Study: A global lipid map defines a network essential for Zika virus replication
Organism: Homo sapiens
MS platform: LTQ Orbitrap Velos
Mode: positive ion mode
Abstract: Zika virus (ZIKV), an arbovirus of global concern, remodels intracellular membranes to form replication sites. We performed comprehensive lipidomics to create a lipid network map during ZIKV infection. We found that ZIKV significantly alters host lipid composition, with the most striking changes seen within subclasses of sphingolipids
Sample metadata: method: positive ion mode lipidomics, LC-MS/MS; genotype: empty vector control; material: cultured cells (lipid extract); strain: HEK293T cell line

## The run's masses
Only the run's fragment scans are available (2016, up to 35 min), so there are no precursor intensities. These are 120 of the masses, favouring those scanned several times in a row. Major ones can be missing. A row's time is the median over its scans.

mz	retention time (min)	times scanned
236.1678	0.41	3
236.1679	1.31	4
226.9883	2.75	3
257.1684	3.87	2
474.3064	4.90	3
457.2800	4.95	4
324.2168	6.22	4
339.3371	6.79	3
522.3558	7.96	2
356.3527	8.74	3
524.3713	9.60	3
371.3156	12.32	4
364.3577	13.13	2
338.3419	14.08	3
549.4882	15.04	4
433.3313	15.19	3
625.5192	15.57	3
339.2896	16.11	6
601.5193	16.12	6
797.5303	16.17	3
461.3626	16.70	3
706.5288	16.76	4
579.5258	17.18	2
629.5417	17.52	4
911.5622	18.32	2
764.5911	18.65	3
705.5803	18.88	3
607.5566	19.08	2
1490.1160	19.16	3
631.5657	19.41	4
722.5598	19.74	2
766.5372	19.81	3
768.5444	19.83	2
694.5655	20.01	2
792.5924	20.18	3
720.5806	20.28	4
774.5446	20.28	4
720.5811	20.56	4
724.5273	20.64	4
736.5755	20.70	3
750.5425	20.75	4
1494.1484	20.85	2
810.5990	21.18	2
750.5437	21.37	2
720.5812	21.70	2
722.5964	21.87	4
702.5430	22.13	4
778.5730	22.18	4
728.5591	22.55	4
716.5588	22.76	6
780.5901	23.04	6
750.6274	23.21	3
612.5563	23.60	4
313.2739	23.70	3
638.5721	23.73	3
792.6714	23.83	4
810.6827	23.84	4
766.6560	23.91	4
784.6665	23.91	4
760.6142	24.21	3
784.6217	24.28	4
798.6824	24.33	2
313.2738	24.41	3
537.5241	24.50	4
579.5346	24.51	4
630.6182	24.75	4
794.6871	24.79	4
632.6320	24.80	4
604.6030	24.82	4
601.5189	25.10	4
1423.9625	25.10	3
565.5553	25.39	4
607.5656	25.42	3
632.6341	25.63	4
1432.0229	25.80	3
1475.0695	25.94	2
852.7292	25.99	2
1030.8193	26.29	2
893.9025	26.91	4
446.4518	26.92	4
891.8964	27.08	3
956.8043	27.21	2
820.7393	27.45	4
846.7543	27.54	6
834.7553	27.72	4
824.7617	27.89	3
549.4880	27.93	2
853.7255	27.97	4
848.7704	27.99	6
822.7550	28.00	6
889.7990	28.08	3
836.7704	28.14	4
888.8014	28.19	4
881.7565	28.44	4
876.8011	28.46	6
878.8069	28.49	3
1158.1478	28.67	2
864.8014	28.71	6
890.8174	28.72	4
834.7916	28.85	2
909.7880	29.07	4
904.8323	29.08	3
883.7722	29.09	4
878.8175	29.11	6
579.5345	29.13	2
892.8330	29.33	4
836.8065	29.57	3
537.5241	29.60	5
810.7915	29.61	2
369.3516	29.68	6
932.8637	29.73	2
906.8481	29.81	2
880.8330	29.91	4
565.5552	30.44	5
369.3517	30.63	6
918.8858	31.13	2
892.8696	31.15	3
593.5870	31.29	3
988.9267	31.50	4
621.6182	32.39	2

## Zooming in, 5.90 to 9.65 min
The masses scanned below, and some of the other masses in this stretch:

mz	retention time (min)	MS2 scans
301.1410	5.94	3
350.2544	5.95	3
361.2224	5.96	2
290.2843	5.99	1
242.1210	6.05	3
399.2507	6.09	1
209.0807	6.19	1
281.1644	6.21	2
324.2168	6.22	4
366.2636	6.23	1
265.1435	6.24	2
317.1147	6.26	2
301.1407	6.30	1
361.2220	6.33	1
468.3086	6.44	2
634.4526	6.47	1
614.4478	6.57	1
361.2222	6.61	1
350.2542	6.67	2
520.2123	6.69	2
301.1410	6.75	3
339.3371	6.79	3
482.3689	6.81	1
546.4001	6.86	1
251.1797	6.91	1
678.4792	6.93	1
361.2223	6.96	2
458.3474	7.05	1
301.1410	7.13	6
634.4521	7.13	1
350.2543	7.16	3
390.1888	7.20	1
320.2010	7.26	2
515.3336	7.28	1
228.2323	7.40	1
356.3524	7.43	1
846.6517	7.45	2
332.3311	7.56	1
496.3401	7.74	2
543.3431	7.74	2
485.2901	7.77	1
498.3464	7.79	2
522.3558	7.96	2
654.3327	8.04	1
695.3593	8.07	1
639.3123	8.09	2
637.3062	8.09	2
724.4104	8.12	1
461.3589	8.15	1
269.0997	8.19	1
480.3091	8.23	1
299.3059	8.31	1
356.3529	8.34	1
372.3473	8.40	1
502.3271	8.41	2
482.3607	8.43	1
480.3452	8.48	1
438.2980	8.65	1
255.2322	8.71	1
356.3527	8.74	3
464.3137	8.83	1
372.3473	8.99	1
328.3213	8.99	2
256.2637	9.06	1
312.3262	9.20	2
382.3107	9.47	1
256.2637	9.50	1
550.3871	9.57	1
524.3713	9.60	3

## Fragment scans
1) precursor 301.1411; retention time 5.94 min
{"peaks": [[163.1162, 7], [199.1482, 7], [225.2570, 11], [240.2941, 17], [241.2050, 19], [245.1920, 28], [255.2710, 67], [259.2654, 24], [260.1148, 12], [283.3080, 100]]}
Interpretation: The ion is C16H22NaO4+. This ion alone may not settle the call. Some main peaks are unassigned, so the spectrum may be mixed.

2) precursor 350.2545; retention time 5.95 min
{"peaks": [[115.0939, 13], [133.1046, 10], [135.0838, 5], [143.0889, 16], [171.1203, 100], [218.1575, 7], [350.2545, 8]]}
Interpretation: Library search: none. Ranked ion formulas (unconfirmed): C18H40NOS2+ 0.12.

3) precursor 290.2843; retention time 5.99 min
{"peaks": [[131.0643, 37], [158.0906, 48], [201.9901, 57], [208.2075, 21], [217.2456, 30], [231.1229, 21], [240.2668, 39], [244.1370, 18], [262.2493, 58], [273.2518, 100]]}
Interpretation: Ion formula probably C20H36N+. Some main peaks are unassigned, so the spectrum may be mixed.

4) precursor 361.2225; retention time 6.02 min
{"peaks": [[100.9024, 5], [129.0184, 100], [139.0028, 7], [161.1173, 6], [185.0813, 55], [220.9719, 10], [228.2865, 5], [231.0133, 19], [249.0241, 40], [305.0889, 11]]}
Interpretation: Likely Tributyl citrate, CCCCOC(=O)CC(O)(CC(=O)OCCCC)C(=O)OCCCC (C18H32O7, [M+H]+). Confidence 0.89.
Chance of each structure for C18H32O7 [M+H]+:
- Tributyl citrate, CCCCOC(=O)CC(O)(CC(=O)OCCCC)C(=O)OCCCC (89%)
- something else (11%)
Annotated peaks:
- 129.0184 C5H5O4+
- 161.1173 C8H17O3+
- 185.0813 C9H13O4+

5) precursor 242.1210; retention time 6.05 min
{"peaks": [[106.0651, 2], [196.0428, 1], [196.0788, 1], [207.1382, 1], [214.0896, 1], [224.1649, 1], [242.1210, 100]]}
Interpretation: Likely formula C12H19NO2S ([M+H]+, ion C12H20NO2S+). A better scan would help confirm this. Confidence 0.79.
Annotated peaks:
- 106.0651 C7H8N+
- 196.0788 C10H14NOS+
- 214.0896 C10H16NO2S+
- 242.1210 C12H20NO2S+ precursor

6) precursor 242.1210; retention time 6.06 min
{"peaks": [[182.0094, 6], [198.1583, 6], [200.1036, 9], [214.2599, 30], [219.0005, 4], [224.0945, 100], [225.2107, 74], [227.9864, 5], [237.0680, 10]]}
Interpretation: Ion formula probably C12H20NO2S+. A better scan would help confirm this. Some main peaks are unassigned, so the spectrum may be mixed.

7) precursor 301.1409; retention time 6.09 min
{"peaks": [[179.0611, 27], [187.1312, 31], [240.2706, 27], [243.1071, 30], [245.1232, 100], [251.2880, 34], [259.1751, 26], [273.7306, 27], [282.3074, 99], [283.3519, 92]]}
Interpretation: Ion formula probably C16H22NaO4+. This ion alone may not settle the call. Some main peaks are unassigned, so the spectrum may be mixed.

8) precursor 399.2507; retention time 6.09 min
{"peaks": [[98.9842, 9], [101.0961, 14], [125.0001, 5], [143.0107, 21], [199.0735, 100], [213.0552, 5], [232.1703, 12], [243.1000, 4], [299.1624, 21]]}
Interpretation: Level 3: C18H39O7P | [M+H]+ | Tri(butoxyethyl)phosphate or isomer | CCCCOCCOP(=O)(OCCOCCCC)OCCOCCCC.
Annotated peaks:
- 98.9842 H4O4P+
- 101.0961 C6H13O+
- 125.0001 C2H6O4P+
- 143.0107 C2H8O5P+
- 199.0735 C6H16O5P+
- 243.1000 C8H20O6P+
- 299.1624 C12H28O6P+

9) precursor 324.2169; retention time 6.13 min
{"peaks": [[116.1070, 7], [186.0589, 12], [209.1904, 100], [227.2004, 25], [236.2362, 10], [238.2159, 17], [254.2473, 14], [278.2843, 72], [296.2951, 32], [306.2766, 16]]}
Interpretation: Ion formula probably C18H30NO4+. A better scan would help confirm this.

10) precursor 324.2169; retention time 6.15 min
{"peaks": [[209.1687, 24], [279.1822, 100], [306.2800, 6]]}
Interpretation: Ion formula probably C18H30NO4+.

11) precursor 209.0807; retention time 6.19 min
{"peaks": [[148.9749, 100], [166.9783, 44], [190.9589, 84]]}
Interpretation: Reads as calcium adduct ion (CaC5H17N2O4+). A better scan would help confirm this. Confidence 0.70.

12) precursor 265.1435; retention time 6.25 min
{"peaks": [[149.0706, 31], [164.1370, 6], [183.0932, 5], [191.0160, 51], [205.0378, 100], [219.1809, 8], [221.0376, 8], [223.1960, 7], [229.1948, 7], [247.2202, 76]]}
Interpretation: The ion is C15H21O4+. A better scan would help confirm this. Some main peaks are unassigned, so the spectrum may be mixed.

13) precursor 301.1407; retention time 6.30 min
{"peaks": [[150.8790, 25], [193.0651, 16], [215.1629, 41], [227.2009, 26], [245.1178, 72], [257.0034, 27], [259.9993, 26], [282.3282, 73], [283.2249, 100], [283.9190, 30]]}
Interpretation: The ion is C16H22NaO4+. A better scan would help confirm this. Some main peaks are unassigned, so the spectrum may be mixed.

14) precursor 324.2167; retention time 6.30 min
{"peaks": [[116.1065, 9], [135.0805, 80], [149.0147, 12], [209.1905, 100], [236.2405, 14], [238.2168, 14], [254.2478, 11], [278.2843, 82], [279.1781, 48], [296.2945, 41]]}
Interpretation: Ion formula probably C18H30NO4+. A better scan would help confirm this.

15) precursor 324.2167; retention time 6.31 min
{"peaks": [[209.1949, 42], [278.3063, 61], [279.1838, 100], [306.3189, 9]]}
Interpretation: Ion formula probably C18H30NO4+. Some main peaks are unassigned, so the spectrum may be mixed.

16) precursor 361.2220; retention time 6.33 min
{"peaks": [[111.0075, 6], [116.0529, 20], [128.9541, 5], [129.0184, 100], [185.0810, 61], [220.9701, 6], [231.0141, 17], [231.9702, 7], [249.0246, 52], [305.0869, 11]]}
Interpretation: [M+H]+ of C18H32O7; best candidate, uncertain: Tributyl citrate, CCCCOC(=O)CC(O)(CC(=O)OCCCC)C(=O)OCCCC. A better scan would help confirm this. Confidence 0.60.
Chance of each structure for C18H32O7 [M+H]+:
- Tributyl citrate, CCCCOC(=O)CC(O)(CC(=O)OCCCC)C(=O)OCCCC (60%)
- tris(2-methylpropyl) 2-hydroxypropane-1,2,3-tricarboxylate, CC(C)COC(=O)CC(O)(CC(=O)OCC(C)C)C(=O)OCC(C)C (5%)
- something else (35%)
Annotated peaks:
- 111.0075 C5H3O3+
- 129.0184 C5H5O4+
- 185.0810 C9H13O4+

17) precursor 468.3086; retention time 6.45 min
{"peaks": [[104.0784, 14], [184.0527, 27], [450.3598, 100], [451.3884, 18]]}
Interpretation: Ion formula probably C22H47NO7P+. Some main peaks are unassigned, so the spectrum may be mixed.

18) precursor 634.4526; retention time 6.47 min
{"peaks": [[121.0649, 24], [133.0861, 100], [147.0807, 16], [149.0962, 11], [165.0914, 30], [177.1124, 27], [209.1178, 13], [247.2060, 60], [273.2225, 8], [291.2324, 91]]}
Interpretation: [M+NH4]+ of C33H60O10; best candidate, uncertain: Nonoxynol-9, CCCCCCCCCc1ccc(OCCOCCOCCOCCOCCOCCOCCOCCOCCO)cc1. Confidence 0.52. Likely class: Phenol ethers.
Chance of each structure for C33H60O10 [M+NH4]+:
- Nonoxynol-9, CCCCCCCCCc1ccc(OCCOCCOCCOCCOCCOCCOCCOCCOCCO)cc1 (52%)
- CCC(C)CCC(CC)c1ccc(OCCOCCOCCOCCOCCOCCOCCOCCOCCO)cc1 (7%)
- CCC(C)CC(C)(CC)c1ccc(OCCOCCOCCOCCOCCOCCOCCOCCOCCO)cc1 (6%)
- CCCCCCC(C)(C)c1ccc(OCCOCCOCCOCCOCCOCCOCCOCCOCCO)cc1 (5%)
- something else (30%)
Annotated peaks:
- 121.0649 C8H9O+
- 133.0861 C6H13O3+
- 147.0807 C10H11O+
- 149.0962 C10H13O+
- 165.0914 C10H13O2+
- 177.1124 C8H17O4+
- 209.1178 C12H17O3+
- 247.2060 C17H27O+
- 273.2225 C19H29O+
- 291.2324 C19H31O2+

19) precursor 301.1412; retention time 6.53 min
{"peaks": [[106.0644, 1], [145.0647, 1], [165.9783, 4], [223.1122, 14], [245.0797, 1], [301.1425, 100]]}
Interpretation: Likely formula C16H22O4 ([M+Na]+, ion C16H22NaO4+). Confidence 0.72.
Chance of each structure for C16H22O4 [M+Na]+:
- Dibutyl phthalate, CCCCOC(=O)c1ccccc1C(=O)OCCCC (18%)
- something else (82%)
Annotated peaks:
- 145.0647 C10H9O+
- 223.1122 C16H15O+
- 245.0797 C12H14NaO4+
- 301.1425 C16H22NaO4+ precursor

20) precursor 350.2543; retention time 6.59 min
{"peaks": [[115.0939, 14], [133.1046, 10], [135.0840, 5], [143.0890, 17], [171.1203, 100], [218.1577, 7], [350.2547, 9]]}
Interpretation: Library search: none. Ranked ion formulas (unconfirmed): C18H40NOS2+ 0.14.

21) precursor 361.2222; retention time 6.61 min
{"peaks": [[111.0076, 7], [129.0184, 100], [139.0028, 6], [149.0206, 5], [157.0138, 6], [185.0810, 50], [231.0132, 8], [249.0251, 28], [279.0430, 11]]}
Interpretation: Likely Tributyl citrate, CCCCOC(=O)CC(O)(CC(=O)OCCCC)C(=O)OCCCC (C18H32O7, [M+H]+). Confidence 0.89.
Chance of each structure for C18H32O7 [M+H]+:
- Tributyl citrate, CCCCOC(=O)CC(O)(CC(=O)OCCCC)C(=O)OCCCC (89%)
- something else (11%)
Annotated peaks:
- 111.0076 C5H3O3+
- 129.0184 C5H5O4+
- 157.0138 C6H5O5+
- 185.0810 C9H13O4+

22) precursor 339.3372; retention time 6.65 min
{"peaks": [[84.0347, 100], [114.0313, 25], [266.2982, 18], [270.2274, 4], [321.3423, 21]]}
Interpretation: The ion is C21H43N2O+. A better scan would help confirm this. Some main peaks are unassigned, so the spectrum may be mixed.

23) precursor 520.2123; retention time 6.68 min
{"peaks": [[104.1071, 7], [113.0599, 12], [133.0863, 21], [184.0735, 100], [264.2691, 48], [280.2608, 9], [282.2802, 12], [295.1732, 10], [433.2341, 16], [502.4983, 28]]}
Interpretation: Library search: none. No confident formula. By mass alone: 133.0863 C6H13O3+, 113.0599 C6H9O2+, 104.1071 C5H14NO+. Possible markers: 133.0863 (polyethylene glycol unit).

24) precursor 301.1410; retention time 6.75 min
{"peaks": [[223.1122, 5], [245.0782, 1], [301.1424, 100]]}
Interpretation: Likely formula C16H22O4 ([M+Na]+, ion C16H22NaO4+). Confidence 0.70.
Chance of each structure for C16H22O4 [M+Na]+:
- Dibutyl phthalate, CCCCOC(=O)c1ccccc1C(=O)OCCCC (18%)
- something else (82%)
Annotated peaks:
- 223.1122 C16H15O+
- 245.0782 C12H14NaO4+
- 301.1424 C16H22NaO4+ precursor

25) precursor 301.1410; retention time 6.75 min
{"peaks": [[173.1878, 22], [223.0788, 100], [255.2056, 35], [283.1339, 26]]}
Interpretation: Ion formula probably C16H22NaO4+. A better scan would help confirm this. Some main peaks are unassigned, so the spectrum may be mixed.

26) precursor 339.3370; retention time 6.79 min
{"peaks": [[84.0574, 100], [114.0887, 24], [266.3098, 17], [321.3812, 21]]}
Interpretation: The ion is C21H43N2O+. A better scan would help confirm this. Confidence 0.92.

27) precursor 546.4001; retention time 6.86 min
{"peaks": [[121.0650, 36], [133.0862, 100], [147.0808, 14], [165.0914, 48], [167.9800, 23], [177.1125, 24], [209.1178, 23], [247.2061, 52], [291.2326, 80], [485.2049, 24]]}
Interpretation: [M+NH4]+ of C29H52O8; a weak lead is CCCCCCCCCc1ccc(OCCOCCOCCOCCOCCOCCOCCO)cc1 or something close to it. Confidence 0.51.
Chance of each structure for C29H52O8 [M+NH4]+:
- CCCCCCCCCc1ccc(OCCOCCOCCOCCOCCOCCOCCO)cc1 (21%)
- CCCCCCC(C)(C)c1ccc(OCCOCCOCCOCCOCCOCCOCCO)cc1 (17%)
- something else (62%)
Annotated peaks:
- 121.0650 C8H9O+
- 147.0808 C10H11O+
- 165.0914 C10H13O2+
- 209.1178 C12H17O3+
- 247.2061 C17H27O+
- 291.2326 C19H31O2+

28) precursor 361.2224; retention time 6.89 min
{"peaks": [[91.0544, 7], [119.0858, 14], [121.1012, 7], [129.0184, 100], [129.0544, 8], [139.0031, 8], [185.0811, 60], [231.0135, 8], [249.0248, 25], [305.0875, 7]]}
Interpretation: Likely Tributyl citrate, CCCCOC(=O)CC(O)(CC(=O)OCCCC)C(=O)OCCCC (C18H32O7, [M+H]+). Confidence 0.87.
Chance of each structure for C18H32O7 [M+H]+:
- Tributyl citrate, CCCCOC(=O)CC(O)(CC(=O)OCCCC)C(=O)OCCCC (87%)
- something else (13%)
Annotated peaks:
- 91.0544 C7H7+
- 119.0858 C9H11+
- 121.1012 C9H13+
- 129.0184 C5H5O4+
- 129.0544 C6H9O3+
- 185.0811 C9H13O4+

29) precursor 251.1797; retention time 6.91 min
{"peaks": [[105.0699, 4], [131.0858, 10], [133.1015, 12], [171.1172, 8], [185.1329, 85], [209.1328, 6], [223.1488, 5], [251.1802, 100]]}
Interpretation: The ion is C19H23+. Confidence 0.91.
Annotated peaks:
- 105.0699 C8H9+
- 131.0858 C10H11+
- 133.1015 C10H13+
- 171.1172 C13H15+
- 185.1329 C14H17+
- 209.1328 C16H17+
- 223.1488 C17H19+
- 251.1802 C19H23+ precursor

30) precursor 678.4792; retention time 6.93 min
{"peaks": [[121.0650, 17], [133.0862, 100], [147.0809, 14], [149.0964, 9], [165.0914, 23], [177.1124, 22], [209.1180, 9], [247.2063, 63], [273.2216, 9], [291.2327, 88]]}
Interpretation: [M+NH4]+ of C35H64O11; a weak lead is CCCCCCCCCc1ccc(OCCOCCOCCOCCOCCOCCOCCOCCOCCOCCO)cc1 or something close to it. Confidence 0.53.
Chance of each structure for C35H64O11 [M+NH4]+:
- CCCCCCCCCc1ccc(OCCOCCOCCOCCOCCOCCOCCOCCOCCOCCO)cc1 (34%)
- CC(C)CC(C)CC(C)c1ccc(OCCOCCOCCOCCOCCOCCOCCOCCOCCOCCO)cc1 (6%)
- CCC(C)CCC(CC)c1ccc(OCCOCCOCCOCCOCCOCCOCCOCCOCCOCCO)cc1 (6%)
- CCCCCCC(C)(C)c1ccc(OCCOCCOCCOCCOCCOCCOCCOCCOCCOCCO)cc1 (4%)
- CC(C)CCCCCCc1ccc(OCCOCCOCCOCCOCCOCCOCCOCCOCCOCCO)cc1 (3%)
- something else (47%)
Annotated peaks:
- 121.0650 C8H9O+
- 133.0862 C6H13O3+
- 147.0809 C10H11O+
- 149.0964 C10H13O+
- 165.0914 C10H13O2+
- 177.1124 C8H17O4+
- 209.1180 C12H17O3+
- 247.2063 C17H27O+
- 273.2216 C19H29O+
- 291.2327 C19H31O2+

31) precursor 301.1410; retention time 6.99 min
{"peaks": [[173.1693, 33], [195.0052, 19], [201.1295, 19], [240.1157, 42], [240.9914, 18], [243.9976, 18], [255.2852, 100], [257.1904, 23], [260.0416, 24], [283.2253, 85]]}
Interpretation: The ion is C16H22NaO4+. This ion alone may not settle the call. Some main peaks are unassigned, so the spectrum may be mixed.

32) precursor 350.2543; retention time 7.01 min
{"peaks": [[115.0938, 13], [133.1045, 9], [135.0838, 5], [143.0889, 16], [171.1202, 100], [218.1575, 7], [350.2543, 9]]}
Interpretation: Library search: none. Ranked ion formulas (unconfirmed): C18H40NOS2+ 0.54. The first would be C18H39NOS2 as [M+H]+. Assuming C18H40NOS2+: fragments: 218.1575 C11H24NOS+, 171.1202 C10H19S+, 143.0889 C8H15S+, 135.0838 C6H15OS+, 133.1045 C7H17S+.

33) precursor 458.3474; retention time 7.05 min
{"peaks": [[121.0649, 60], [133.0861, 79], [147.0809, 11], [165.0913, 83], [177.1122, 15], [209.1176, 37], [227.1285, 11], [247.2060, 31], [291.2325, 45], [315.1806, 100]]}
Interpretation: Likely formula C25H44O6 ([M+NH4]+, ion C25H48NO6+). Confidence 1.00.
Chance of each structure for C25H44O6 [M+NH4]+:
- CCCCCCC(C)(C)c1ccc(OCCOCCOCCOCCOCCO)cc1 (43%)
- CCCCCCCCCc1ccc(OCCOCCOCCOCCOCCO)cc1 (11%)
- CCCCCC(C)(CC)c1ccc(OCCOCCOCCOCCOCCO)cc1 (4%)
- CCC(C)CCC(CC)c1ccc(OCCOCCOCCOCCOCCO)cc1 (4%)
- something else (38%)
Annotated peaks:
- 121.0649 C8H9O+
- 147.0809 C10H11O+
- 165.0913 C10H13O2+
- 209.1176 C12H17O3+
- 227.1285 C12H19O4+
- 247.2060 C17H27O+
- 315.1806 C16H27O6+

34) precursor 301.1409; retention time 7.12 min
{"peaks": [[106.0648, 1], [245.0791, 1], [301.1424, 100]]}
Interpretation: Likely formula C16H22O4 ([M+Na]+, ion C16H22NaO4+). This ion alone may not settle the call. Confidence 0.74.
Annotated peaks:
- 245.0791 C12H14NaO4+
- 301.1424 C16H22NaO4+ precursor

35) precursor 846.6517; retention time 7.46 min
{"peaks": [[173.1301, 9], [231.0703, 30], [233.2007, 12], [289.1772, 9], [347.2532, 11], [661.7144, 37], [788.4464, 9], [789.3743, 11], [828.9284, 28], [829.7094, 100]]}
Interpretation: Ion formula probably C43H92NO14+. A better scan would help confirm this. Some main peaks are unassigned, so the spectrum may be mixed.

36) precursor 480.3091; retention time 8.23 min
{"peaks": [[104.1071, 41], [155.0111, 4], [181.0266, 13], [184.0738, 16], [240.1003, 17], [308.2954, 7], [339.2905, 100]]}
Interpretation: The ion is C23H47NO7P+. Confidence 1.00. Likely class: Glycerophospholipids.
Annotated peaks:
- 104.1071 C5H14NO+
- 155.0111 C3H8O5P+
- 181.0266 C5H10O5P+
- 184.0738 C5H15NO4P+
- 240.1003 C8H19NO5P+
- 308.2954 C20H38NO+
- 339.2905 C21H39O3+

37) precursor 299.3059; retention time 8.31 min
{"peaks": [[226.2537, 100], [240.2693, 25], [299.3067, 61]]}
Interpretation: Likely formula C18H38N2O ([M+H]+, ion C18H39N2O+). Confidence 0.94.
Annotated peaks:
- 226.2537 C15H32N+
- 240.2693 C16H34N+
- 299.3067 C18H39N2O+ precursor

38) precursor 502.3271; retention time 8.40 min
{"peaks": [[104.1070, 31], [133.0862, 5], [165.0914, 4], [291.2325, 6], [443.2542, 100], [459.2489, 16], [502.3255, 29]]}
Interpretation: Probably LPC O-16:1, C24H50NO6P, as [M+Na]+. Confidence 0.82.
Annotated peaks:
- 104.1070 C5H14NO+
- 165.0914 C10H13O2+
- 443.2542 C21H41NaO6P+
- 502.3255 C24H50NNaO6P+ precursor

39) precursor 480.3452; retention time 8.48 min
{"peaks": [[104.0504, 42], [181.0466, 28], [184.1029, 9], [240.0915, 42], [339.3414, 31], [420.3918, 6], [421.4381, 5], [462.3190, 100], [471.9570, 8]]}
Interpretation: Appears at about the same time as scan 38, and the two masses fit one molecule, C24H50NO6P, as [M+Na]+ there and [M+H]+ here. So this ion is probably C24H51NO6P+.

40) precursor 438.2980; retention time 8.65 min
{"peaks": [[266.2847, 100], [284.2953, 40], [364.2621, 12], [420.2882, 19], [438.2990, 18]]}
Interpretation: [M+H]+ of LPE O-16:1, C21H44NO6P; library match, given at the level the spectrum supports.
Annotated peaks:
- 266.2847 C18H36N+
- 284.2953 C18H38NO+
- 364.2621 C18H39NO4P+
- 420.2882 C21H43NO5P+
- 438.2990 C21H45NO6P+ precursor

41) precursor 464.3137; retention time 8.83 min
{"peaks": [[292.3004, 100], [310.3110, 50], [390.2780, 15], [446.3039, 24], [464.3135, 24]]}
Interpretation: [M+H]+ of LPE O-18:2, C23H46NO6P. Confidence 0.95.
Annotated peaks:
- 292.3004 C20H38N+
- 310.3110 C20H40NO+
- 390.2780 C20H41NO4P+
- 446.3039 C23H45NO5P+
- 464.3135 C23H47NO6P+ precursor

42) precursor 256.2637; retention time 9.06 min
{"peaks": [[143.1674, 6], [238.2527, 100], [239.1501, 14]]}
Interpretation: The ion is C16H34NO+. Confidence 0.94.
Annotated peaks:
- 238.2527 C16H32N+

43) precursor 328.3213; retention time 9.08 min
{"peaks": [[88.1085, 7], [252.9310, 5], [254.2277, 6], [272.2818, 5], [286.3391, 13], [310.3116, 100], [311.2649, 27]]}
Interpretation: The ion is C20H42NO2+. Confidence 0.99.
Annotated peaks:
- 310.3116 C20H40NO+

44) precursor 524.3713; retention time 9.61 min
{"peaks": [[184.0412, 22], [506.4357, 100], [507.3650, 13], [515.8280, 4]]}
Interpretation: The ion is C26H55NO7P+. A better scan would help confirm this. Some main peaks are unassigned, so the spectrum may be mixed.

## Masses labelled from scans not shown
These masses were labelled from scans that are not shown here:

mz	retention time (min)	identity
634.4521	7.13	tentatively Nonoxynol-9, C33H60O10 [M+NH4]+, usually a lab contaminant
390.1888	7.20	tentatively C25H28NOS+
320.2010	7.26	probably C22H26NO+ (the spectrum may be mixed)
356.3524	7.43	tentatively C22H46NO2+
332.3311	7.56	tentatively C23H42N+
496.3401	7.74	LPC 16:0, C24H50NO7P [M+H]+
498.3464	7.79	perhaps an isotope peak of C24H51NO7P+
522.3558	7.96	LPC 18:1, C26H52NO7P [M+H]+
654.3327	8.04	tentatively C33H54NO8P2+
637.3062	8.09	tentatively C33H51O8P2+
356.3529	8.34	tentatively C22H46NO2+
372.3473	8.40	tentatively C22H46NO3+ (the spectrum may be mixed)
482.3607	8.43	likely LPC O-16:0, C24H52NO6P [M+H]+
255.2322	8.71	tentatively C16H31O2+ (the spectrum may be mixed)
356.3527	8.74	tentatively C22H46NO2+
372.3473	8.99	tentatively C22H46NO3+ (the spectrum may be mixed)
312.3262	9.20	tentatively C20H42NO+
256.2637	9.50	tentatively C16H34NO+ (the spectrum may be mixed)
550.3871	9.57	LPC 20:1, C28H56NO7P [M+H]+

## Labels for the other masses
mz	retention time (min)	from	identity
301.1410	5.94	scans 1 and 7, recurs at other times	probably C16H22NaO4+ (the spectrum may be mixed) (perhaps background, or a peak's tail)
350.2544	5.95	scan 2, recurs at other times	unlabelled (perhaps background, or a peak's tail)
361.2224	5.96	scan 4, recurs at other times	likely Tributyl citrate, C18H32O7 [M+H]+, usually a lab contaminant (perhaps background, or a peak's tail)
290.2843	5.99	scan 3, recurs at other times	tentatively C20H36N+ (the spectrum may be mixed) (perhaps background, or a peak's tail)
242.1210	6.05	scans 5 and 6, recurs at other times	probably C12H19NO2S [M+H]+ (perhaps background, or a peak's tail)
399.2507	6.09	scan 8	tentatively Tri(butoxyethyl)phosphate or an isomer, C18H39O7P [M+H]+, usually a lab contaminant
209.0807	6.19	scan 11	probably a calcium adduct ion
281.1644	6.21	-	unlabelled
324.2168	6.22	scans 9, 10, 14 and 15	tentatively C18H30NO4+
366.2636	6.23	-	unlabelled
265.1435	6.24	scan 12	probably C15H21O4+ (the spectrum may be mixed)
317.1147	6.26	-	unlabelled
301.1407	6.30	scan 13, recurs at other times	probably C16H22NaO4+ (the spectrum may be mixed) (perhaps background, or a peak's tail)
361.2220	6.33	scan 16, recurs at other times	tentatively Tributyl citrate, C18H32O7 [M+H]+, usually a lab contaminant (perhaps background, or a peak's tail)
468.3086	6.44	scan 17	tentatively C22H47NO7P+ (the spectrum may be mixed)
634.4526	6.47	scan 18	tentatively Nonoxynol-9, C33H60O10 [M+NH4]+, usually a lab contaminant
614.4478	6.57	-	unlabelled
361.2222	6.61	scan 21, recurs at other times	likely Tributyl citrate, C18H32O7 [M+H]+, usually a lab contaminant (perhaps background, or a peak's tail)
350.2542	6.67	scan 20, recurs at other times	unlabelled (perhaps background, or a peak's tail)
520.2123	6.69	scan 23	unlabelled
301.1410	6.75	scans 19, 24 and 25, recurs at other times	probably C16H22O4 [M+Na]+ (perhaps background, or a peak's tail)
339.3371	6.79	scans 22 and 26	probably C21H43N2O+ (the spectrum may be mixed)
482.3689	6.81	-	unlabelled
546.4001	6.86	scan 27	tentatively CCCCCCCCCc1ccc(OCCOCCOCCOCCOCCOCCOCCO)cc1 or an isomer, C29H52O8 [M+NH4]+, usually a lab contaminant
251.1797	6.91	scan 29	C19H23+
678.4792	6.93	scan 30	tentatively CCCCCCCCCc1ccc(OCCOCCOCCOCCOCCOCCOCCOCCOCCOCCO)cc1 or an isomer, C35H64O11 [M+NH4]+, usually a lab contaminant
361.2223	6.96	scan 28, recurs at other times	likely Tributyl citrate, C18H32O7 [M+H]+, usually a lab contaminant (perhaps background, or a peak's tail)
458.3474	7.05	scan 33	probably C25H44O6 [M+NH4]+
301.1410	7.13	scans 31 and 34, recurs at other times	probably C16H22O4 [M+Na]+ (perhaps background, or a peak's tail)
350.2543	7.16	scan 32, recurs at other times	unlabelled (perhaps background, or a peak's tail)
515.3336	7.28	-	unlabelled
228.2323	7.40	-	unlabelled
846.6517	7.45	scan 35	tentatively C43H92NO14+ (the spectrum may be mixed)
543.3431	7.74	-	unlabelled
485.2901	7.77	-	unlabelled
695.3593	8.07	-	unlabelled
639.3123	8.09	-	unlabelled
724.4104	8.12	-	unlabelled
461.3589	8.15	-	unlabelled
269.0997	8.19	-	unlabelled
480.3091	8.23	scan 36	C23H47NO7P+
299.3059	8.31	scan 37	probably C18H38N2O [M+H]+
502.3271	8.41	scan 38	likely LPC O-16:1, C24H50NO6P [M+Na]+
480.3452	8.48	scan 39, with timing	probably [M+H]+ of the molecule that gives 502.3271 (likely LPC O-16:1)
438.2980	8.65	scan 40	putatively LPE O-16:1, C21H44NO6P [M+H]+
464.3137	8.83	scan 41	LPE O-18:2, C23H46NO6P [M+H]+
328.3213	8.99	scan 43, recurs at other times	C20H42NO2+ (perhaps background, or a peak's tail)
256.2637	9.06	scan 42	C16H34NO+
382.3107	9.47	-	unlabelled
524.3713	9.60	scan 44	probably C26H55NO7P+ (the spectrum may be mixed)

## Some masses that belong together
- At 8.41 min, 2 masses probably come from one molecule, likely LPC O-16:1 (C24H50NO6P): 502.3271 [M+Na]+ and 480.3452 [M+H]+.